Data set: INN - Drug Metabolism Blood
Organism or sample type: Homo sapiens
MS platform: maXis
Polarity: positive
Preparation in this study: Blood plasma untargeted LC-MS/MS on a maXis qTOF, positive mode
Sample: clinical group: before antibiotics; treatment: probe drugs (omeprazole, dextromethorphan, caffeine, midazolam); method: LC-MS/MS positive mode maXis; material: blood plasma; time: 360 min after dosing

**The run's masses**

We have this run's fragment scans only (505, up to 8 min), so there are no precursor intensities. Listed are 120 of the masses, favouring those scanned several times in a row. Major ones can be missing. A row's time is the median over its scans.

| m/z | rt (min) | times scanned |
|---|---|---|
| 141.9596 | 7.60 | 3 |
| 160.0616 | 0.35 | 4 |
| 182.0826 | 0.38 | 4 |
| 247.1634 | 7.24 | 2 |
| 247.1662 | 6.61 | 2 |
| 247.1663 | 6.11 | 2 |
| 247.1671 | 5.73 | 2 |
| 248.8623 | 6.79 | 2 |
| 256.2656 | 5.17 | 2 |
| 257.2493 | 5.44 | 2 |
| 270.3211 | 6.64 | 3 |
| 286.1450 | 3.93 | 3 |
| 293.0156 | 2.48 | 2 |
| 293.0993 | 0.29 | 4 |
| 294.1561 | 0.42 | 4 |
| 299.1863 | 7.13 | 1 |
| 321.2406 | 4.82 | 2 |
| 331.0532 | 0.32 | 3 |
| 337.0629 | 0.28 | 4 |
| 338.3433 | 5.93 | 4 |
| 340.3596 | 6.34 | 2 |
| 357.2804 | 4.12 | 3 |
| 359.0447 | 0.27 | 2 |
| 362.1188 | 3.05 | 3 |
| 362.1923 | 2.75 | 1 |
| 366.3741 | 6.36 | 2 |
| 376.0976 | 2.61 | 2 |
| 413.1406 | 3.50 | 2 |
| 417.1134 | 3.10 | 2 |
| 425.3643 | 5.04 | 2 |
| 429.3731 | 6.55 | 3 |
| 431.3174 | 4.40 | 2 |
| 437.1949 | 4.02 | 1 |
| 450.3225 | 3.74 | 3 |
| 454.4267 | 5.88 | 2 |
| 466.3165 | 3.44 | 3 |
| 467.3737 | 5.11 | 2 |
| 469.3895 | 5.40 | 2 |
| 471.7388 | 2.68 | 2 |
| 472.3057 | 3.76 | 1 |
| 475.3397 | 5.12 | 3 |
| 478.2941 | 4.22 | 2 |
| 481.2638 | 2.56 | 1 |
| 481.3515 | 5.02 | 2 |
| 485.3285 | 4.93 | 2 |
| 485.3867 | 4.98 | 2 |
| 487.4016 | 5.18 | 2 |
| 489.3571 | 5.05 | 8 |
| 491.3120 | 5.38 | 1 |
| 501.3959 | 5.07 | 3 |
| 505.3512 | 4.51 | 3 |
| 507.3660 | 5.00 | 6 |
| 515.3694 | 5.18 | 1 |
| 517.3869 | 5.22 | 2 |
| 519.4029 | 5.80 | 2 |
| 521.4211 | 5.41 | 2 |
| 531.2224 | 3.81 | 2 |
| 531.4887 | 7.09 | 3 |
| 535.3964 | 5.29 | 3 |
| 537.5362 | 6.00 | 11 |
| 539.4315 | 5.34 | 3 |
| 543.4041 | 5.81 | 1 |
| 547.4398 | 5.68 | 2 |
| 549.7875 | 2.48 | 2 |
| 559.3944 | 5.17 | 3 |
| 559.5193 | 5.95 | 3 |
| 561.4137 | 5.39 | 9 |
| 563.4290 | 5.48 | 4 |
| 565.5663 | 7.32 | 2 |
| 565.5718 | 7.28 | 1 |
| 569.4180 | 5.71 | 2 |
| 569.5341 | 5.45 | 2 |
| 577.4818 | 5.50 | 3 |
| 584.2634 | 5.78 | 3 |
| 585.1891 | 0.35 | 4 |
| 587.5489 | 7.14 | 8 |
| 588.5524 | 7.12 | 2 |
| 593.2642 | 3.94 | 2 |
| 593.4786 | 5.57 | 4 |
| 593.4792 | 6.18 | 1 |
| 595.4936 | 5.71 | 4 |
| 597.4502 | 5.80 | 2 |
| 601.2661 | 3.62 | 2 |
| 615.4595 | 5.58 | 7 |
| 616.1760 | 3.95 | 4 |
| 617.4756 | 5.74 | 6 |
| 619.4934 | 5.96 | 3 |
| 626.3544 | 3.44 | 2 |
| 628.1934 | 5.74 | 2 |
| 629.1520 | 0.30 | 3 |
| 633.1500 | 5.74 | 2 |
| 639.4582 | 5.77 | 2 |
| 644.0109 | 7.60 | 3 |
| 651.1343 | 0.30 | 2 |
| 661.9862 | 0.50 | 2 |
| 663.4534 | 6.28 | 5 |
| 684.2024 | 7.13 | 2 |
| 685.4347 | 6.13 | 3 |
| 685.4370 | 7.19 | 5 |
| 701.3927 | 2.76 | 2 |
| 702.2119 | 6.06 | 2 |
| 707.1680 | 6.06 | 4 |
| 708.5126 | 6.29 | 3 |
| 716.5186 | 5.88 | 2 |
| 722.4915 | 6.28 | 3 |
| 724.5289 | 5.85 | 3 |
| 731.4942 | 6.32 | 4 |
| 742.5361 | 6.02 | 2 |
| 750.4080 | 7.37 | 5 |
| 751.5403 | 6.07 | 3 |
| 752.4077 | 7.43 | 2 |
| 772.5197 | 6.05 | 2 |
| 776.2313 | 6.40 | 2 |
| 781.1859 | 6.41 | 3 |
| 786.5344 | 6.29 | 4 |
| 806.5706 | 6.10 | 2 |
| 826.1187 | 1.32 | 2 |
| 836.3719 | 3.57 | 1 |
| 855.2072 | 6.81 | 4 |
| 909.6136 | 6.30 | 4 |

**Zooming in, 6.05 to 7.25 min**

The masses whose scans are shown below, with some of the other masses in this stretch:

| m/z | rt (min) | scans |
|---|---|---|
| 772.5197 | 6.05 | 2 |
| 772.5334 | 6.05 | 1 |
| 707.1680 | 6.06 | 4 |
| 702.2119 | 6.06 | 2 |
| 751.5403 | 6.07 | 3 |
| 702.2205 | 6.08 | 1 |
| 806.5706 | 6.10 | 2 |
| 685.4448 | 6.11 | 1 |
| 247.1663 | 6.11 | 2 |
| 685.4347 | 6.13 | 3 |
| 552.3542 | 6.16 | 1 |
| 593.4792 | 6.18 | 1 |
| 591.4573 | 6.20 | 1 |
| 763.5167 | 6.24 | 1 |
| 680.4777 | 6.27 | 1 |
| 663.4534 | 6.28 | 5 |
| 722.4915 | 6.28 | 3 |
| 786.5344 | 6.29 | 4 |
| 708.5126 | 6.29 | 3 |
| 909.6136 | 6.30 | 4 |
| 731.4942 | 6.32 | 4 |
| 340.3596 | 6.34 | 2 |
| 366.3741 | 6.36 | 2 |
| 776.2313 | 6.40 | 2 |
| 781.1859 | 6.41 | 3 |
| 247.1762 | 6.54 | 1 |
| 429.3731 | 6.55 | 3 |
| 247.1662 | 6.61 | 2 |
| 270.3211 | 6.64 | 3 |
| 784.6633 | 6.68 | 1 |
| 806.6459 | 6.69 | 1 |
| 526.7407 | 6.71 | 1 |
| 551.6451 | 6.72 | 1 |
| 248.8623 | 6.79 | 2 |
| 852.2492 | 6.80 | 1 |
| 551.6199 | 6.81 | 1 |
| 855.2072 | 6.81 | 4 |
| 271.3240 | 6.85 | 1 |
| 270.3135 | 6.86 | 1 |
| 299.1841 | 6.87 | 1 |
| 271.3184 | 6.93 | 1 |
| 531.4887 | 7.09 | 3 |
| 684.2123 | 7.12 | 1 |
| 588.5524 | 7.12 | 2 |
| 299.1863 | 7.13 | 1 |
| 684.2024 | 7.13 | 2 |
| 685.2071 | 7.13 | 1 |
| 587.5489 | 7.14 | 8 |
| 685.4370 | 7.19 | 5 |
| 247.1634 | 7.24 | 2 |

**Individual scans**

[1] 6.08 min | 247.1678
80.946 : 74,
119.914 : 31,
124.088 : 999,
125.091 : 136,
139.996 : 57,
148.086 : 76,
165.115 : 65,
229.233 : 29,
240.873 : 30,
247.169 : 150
Ion formula probably C12H19N6+. This scan alone may not settle the call. Estimated probability 0.90.
Assigned peaks: 124.088 C6H10N3+ | 148.086 C8H10N3+ (C4H9N3 lost) | 165.115 C8H13N4+ (C4H6N2 lost) | 247.169 C12H19N6+ (precursor)

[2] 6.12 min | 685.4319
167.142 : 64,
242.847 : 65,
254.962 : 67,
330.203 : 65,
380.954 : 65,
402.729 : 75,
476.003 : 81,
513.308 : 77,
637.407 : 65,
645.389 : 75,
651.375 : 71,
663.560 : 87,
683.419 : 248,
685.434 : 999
Ion formula probably C42H63NaO4P+. This ion alone may not settle the call.

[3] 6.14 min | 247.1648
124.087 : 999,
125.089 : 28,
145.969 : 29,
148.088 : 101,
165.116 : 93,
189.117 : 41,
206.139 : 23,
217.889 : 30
Ion formula probably C12H19N6+. Estimated probability 0.74.
Assigned peaks: 124.087 C6H10N3+ | 148.088 C8H10N3+ (C4H9N3 lost)

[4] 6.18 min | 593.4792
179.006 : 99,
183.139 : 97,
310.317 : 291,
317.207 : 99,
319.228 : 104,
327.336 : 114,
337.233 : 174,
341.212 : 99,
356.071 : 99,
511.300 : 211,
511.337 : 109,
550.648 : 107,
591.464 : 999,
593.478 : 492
Ion formula probably C36H65O6+.

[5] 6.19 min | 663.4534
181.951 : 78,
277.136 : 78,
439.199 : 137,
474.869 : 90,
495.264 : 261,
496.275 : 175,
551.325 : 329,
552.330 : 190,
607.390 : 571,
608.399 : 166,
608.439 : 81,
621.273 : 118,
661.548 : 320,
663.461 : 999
Tentatively Tris(2,4-di-tert-butylphenyl)phosphate, CC(C)(C)c1ccc(OP(=O)(Oc2ccc(C(C)(C)C)cc2C(C)(C)C)Oc2ccc(C(C)(C)C)cc2C(C)(C)C)c(C(C)(C)C)c1 or a related isomer (C42H63O4P, [M+H]+). Estimated probability 0.58. Likely class: Organic phosphoric acids and derivatives.
Candidates for C42H63O4P [M+H]+, with the chance of each: Tris(2,4-di-tert-butylphenyl)phosphate, CC(C)(C)c1ccc(OP(=O)(Oc2ccc(C(C)(C)C)cc2C(C)(C)C)Oc2ccc(C(C)(C)C)cc2C(C)(C)C)c(C(C)(C)C)c1: 0.45 | tris(2,6-ditert-butylphenyl) phosphate, CC(C)(C)c1cccc(C(C)(C)C)c1OP(=O)(Oc1c(C(C)(C)C)cccc1C(C)(C)C)Oc1c(C(C)(C)C)cccc1C(C)(C)C: 0.07 | tris(2,5-ditert-butylphenyl) phosphate, CC(C)(C)c1ccc(C(C)(C)C)c(OP(=O)(Oc2cc(C(C)(C)C)ccc2C(C)(C)C)Oc2cc(C(C)(C)C)ccc2C(C)(C)C)c1: 0.03 | none of these: 0.45
Assigned peaks: 439.199 C26H32O4P+ | 495.264 C30H40O4P+ | 551.325 C34H48O4P+ | 607.390 C38H56O4P+ (C4H8 lost) | 663.461 C42H64O4P+ (precursor)

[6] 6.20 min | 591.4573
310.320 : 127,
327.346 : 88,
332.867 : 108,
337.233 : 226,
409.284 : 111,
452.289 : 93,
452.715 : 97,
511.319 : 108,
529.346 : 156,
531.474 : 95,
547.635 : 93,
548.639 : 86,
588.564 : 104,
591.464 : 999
Ion formula probably C36H63O6+. This scan alone may not settle the call.

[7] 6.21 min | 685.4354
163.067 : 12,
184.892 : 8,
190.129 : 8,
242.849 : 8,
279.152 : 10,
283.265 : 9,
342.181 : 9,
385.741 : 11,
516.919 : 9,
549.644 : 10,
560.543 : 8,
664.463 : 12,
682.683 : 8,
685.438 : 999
The ion is C42H63NaO4P+. This ion alone may not settle the call.

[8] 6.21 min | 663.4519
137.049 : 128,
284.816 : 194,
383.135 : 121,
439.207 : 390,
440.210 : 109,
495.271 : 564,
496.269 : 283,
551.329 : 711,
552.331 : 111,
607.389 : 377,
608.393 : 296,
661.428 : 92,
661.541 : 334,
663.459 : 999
Tentatively Tris(2,4-di-tert-butylphenyl)phosphate, CC(C)(C)c1ccc(OP(=O)(Oc2ccc(C(C)(C)C)cc2C(C)(C)C)Oc2ccc(C(C)(C)C)cc2C(C)(C)C)c(C(C)(C)C)c1 or a related isomer (C42H63O4P, [M+H]+). Estimated probability 0.58. Likely class: Organic phosphoric acids and derivatives.
Candidates for C42H63O4P [M+H]+, with the chance of each: Tris(2,4-di-tert-butylphenyl)phosphate, CC(C)(C)c1ccc(OP(=O)(Oc2ccc(C(C)(C)C)cc2C(C)(C)C)Oc2ccc(C(C)(C)C)cc2C(C)(C)C)c(C(C)(C)C)c1: 0.45 | tris(2,6-ditert-butylphenyl) phosphate, CC(C)(C)c1cccc(C(C)(C)C)c1OP(=O)(Oc1c(C(C)(C)C)cccc1C(C)(C)C)Oc1c(C(C)(C)C)cccc1C(C)(C)C: 0.05 | none of these: 0.50
Assigned peaks: 439.207 C26H32O4P+ | 495.271 C30H40O4P+ | 551.329 C34H48O4P+ | 607.389 C38H56O4P+ (C4H8 lost) | 663.459 C42H64O4P+ (precursor)

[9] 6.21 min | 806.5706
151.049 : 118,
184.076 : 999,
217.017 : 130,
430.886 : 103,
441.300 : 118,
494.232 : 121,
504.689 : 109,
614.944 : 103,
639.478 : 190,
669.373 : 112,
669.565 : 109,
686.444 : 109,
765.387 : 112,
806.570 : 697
Likely formula C46H80NO8P ([M+H]+, ion C46H81NO8P+). Estimated probability 0.74. Likely class: Glycerophospholipids.
Assigned peaks: 184.076 C12H10NO+ | 494.232 C25H37NO7P+ | 806.570 C46H81NO8P+ (precursor)

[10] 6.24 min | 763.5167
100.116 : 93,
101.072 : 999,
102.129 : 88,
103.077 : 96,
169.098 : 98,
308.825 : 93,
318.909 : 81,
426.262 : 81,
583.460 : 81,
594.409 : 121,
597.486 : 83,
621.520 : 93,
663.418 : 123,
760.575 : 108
Ion formula probably C42H77NaO8P+. This ion alone may not settle the call.

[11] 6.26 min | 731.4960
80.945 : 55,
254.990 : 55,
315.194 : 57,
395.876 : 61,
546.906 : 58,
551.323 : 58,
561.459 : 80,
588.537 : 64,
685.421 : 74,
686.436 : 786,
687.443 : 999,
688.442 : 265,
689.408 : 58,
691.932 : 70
Ion formula probably C41H73NaO7P+. This ion alone may not settle the call. Estimated probability 0.69.
Assigned peaks: 687.443 C38H65NaO7P+ (C3H8 lost)

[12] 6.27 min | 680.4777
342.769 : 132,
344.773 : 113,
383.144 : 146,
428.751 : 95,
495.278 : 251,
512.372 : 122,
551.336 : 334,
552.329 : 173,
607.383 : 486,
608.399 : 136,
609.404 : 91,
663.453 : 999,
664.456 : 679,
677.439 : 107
Comes out with scan 5, and together they fit one molecule, C42H63O4P, as [M+H]+ there and [M+NH4]+ here. That would make the ion C42H67NO4P+.
Assigned peaks: 383.144 C22H24O4P+ | 552.329 C33H47NO4P+ | 609.404 C38H58O4P+ (C4H9N lost) | 663.453 C42H64O4P+ (NH3 lost) | 664.456 C41H63NO4P+ (CH4 lost)

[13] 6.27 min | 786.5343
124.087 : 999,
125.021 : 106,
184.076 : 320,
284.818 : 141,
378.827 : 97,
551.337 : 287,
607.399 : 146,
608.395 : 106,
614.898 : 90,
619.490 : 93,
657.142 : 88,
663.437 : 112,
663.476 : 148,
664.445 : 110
Ion formula probably C42H77NO10P+. This scan alone may not settle the call. Estimated probability 0.66.
Assigned peaks: 125.021 C6H5O3+ | 184.076 C12H10NO+ | 551.337 C27H52O9P+ | 607.399 C31H60O9P+ | 608.395 C30H59NO9P+

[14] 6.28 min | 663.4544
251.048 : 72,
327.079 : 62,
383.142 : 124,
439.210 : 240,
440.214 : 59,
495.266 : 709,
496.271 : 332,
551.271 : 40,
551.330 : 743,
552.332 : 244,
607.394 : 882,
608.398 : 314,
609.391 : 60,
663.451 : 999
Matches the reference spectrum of Tris(2,4-di-tert-butylphenyl)phosphate. Formula C42H63O4P, ion [M+H]+, structure CC(C)(C)c1ccc(OP(=O)(Oc2ccc(C(C)(C)C)cc2C(C)(C)C)Oc2ccc(C(C)(C)C)cc2C(C)(C)C)c(C(C)(C)C)c1. No standard was run, so an isomer is possible. Belongs to Organic phosphoric acids and derivatives.
Assigned peaks: 383.142 C22H24O4P+ | 495.266 C30H40O4P+ | 551.330 C34H48O4P+ | 607.394 C38H56O4P+ (C4H8 lost) | 663.451 C42H64O4P+ (precursor)

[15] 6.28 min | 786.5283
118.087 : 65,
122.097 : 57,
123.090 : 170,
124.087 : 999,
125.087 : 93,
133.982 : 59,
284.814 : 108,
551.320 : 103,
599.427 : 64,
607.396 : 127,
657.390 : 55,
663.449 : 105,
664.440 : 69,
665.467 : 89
Ion formula probably C42H77NO10P+. This scan alone may not settle the call. Estimated probability 0.78.
Assigned peaks: 118.087 C5H12NO2+ | 122.097 C8H12N+ | 599.427 C30H64O9P+ | 607.396 C31H60O9P+

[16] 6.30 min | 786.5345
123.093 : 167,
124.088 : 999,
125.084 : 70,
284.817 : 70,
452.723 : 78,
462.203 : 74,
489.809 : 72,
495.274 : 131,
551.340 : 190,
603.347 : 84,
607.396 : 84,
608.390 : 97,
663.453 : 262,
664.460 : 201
Ion formula probably C42H77NO10P+. This scan alone may not settle the call. Estimated probability 0.73.
Assigned peaks: 495.274 C23H44O9P+ | 551.340 C27H52O9P+ | 607.396 C31H60O9P+ | 608.390 C30H59NO9P+

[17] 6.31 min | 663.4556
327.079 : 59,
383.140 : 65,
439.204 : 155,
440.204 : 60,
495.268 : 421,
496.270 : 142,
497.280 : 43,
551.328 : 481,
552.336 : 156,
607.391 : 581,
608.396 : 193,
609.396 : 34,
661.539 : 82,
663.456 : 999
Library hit: Tris(2,4-di-tert-butylphenyl)phosphate; C42H63O4P; [M+H]+; CC(C)(C)c1ccc(OP(=O)(Oc2ccc(C(C)(C)C)cc2C(C)(C)C)Oc2ccc(C(C)(C)C)cc2C(C)(C)C)c(C(C)(C)C)c1.
Assigned peaks: 383.140 C22H24O4P+ | 439.204 C26H32O4P+ | 495.268 C30H40O4P+ | 551.328 C34H48O4P+ | 607.391 C38H56O4P+ (C4H8 lost) | 663.456 C42H64O4P+ (precursor)

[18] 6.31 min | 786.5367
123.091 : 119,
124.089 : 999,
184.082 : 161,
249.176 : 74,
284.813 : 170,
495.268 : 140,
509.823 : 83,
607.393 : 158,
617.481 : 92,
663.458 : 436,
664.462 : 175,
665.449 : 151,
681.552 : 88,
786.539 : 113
Ion formula probably C42H77NO10P+. This scan alone may not settle the call. Estimated probability 0.67.
Assigned peaks: 184.082 C5H14NO6+ | 495.268 C23H44O9P+ | 607.393 C31H60O9P+ | 617.481 C38H65O6+ | 663.458 C35H68O9P+

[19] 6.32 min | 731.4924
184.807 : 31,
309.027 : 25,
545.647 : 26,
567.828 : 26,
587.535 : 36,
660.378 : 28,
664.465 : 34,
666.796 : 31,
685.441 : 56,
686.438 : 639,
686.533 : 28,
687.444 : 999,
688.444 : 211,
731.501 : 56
Ion formula probably C41H73NaO7P+. This ion alone may not settle the call. Estimated probability 0.59.
Assigned peaks: 687.444 C38H65NaO7P+ (C3H8 lost) | 731.501 C41H73NaO7P+ (precursor)

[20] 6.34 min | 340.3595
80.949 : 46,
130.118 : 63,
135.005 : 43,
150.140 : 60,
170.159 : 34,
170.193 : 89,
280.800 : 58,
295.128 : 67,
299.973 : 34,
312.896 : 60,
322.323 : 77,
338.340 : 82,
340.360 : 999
Ion formula probably C22H46NO+. This scan alone may not settle the call.

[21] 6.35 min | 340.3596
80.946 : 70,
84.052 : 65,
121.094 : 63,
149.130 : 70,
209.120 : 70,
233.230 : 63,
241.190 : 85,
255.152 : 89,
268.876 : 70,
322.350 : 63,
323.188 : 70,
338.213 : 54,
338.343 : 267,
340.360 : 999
Ion formula probably C22H46NO+. This scan alone may not settle the call.

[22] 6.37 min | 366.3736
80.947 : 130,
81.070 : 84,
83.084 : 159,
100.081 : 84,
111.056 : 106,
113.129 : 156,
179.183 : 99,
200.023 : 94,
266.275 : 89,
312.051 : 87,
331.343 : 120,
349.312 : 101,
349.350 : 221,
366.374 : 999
Ion formula probably C24H48NO+.

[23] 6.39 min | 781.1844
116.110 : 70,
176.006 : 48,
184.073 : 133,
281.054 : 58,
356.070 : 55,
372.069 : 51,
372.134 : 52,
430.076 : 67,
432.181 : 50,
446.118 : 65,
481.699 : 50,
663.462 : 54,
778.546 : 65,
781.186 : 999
No annotation.

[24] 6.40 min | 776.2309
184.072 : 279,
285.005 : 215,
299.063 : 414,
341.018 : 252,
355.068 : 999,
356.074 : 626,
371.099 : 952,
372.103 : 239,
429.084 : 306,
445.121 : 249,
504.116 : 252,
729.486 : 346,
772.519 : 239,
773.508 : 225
Reads as siloxane background ion. This scan alone may not settle the call. Estimated probability 0.83.

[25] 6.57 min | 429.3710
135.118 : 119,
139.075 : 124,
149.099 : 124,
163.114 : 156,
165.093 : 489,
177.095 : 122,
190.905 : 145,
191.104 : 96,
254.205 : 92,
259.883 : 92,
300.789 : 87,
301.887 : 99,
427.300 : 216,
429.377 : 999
The ion is C29H49O2+. This scan alone may not settle the call.

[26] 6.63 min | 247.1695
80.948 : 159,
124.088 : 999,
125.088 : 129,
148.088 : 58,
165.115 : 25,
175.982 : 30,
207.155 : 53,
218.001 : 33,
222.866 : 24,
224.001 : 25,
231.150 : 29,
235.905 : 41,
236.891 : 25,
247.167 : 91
Ion formula probably C12H19N6+. This scan alone may not settle the call. Estimated probability 0.88.
Assigned peaks: 124.088 C6H10N3+ | 148.088 C8H10N3+ (C4H9N3 lost) | 247.167 C12H19N6+ (precursor)

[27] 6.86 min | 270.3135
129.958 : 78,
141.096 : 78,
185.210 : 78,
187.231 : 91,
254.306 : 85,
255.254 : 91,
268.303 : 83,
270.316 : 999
Ion formula probably C18H40N+. This scan alone may not settle the call.

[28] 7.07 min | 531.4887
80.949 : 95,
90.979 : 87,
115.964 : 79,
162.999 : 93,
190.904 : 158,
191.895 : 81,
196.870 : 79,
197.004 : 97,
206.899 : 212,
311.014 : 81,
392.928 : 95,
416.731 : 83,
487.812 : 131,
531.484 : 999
The ion is C32H64N2NaO2+. This ion alone may not settle the call.

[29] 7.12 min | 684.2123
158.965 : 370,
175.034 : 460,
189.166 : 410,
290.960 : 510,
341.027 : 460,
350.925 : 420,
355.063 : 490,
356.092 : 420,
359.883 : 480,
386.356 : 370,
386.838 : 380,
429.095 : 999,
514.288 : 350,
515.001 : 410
Reads as siloxane background ion. This scan alone may not settle the call. Estimated probability 0.82.

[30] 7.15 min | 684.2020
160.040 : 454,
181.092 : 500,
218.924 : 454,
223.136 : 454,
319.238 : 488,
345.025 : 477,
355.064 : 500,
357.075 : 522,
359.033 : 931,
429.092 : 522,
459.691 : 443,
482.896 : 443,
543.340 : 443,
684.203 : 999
Reads as siloxane background ion. This scan alone may not settle the call. Estimated probability 0.93.

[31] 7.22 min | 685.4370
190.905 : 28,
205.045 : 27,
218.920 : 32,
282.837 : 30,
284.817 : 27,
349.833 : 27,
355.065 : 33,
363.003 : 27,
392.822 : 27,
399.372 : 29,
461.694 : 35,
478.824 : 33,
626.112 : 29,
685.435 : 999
Reads as siloxane background ion. This scan alone may not settle the call. Estimated probability 0.92.

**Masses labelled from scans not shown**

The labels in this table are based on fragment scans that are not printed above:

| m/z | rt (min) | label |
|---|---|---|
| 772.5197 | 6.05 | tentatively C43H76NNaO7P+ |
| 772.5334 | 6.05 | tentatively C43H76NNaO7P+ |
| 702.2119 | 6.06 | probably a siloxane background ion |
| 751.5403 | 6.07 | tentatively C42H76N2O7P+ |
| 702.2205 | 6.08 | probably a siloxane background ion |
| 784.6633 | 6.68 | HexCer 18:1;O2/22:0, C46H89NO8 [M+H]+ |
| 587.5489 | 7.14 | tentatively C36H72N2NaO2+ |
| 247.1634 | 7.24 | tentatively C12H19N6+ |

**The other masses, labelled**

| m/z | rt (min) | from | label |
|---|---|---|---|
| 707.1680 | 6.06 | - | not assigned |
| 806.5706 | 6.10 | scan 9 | probably C46H80NO8P [M+H]+ |
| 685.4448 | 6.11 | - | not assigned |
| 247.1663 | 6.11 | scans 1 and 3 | tentatively C12H19N6+ |
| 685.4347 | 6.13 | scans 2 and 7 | tentatively C42H63NaO4P+ |
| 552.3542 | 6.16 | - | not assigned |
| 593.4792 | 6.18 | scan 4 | tentatively C36H65O6+ |
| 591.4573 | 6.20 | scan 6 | tentatively C36H63O6+ |
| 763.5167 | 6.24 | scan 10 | tentatively C42H77NaO8P+ |
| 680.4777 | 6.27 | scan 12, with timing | probably [M+NH4]+ of the molecule that gives 663.4534 (putatively Tris(2,4-di-tert-butylphenyl)phosphate), usually a lab contaminant |
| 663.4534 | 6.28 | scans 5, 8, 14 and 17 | putatively Tris(2,4-di-tert-butylphenyl)phosphate, C42H63O4P [M+H]+, usually a lab contaminant |
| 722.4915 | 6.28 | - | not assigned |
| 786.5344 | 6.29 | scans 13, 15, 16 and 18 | tentatively C42H77NO10P+ |
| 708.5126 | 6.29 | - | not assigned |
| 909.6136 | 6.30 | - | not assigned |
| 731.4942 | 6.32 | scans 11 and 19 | tentatively C41H73NaO7P+ |
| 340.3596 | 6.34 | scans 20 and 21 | tentatively C22H46NO+ |
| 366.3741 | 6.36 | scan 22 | tentatively C24H48NO+ |
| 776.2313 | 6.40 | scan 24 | probably a siloxane background ion |
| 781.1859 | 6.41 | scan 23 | not assigned |
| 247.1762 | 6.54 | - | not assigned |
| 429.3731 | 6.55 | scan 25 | probably C29H49O2+ |
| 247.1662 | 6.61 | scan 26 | tentatively C12H19N6+ |
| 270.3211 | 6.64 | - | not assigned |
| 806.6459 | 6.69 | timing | probably [M+Na]+ of the molecule that gives 784.6633 (HexCer 18:1;O2/22:0) |
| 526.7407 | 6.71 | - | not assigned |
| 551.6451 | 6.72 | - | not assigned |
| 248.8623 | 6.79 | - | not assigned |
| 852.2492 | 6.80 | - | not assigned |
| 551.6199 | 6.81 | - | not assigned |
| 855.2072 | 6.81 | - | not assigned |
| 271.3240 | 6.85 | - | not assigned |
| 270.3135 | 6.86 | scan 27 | tentatively C18H40N+ |
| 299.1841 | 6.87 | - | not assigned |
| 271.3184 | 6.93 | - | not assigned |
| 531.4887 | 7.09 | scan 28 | probably C32H64N2NaO2+ |
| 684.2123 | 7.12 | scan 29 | probably a siloxane background ion |
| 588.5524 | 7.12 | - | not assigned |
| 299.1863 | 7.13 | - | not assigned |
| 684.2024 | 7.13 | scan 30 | probably a siloxane background ion |
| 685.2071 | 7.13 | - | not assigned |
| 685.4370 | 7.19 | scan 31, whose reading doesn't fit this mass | not assigned |

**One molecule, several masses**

- At 6.28 min, 2 masses probably come from one molecule, putatively Tris(2,4-di-tert-butylphenyl)phosphate (C42H63O4P), usually a lab contaminant: 663.4534 [M+H]+ and 680.4777 [M+NH4]+.
- At 6.68 min, 2 masses probably come from one molecule, HexCer 18:1;O2/22:0 (C46H89NO8): 784.6633 [M+H]+ and 806.6459 [M+Na]+.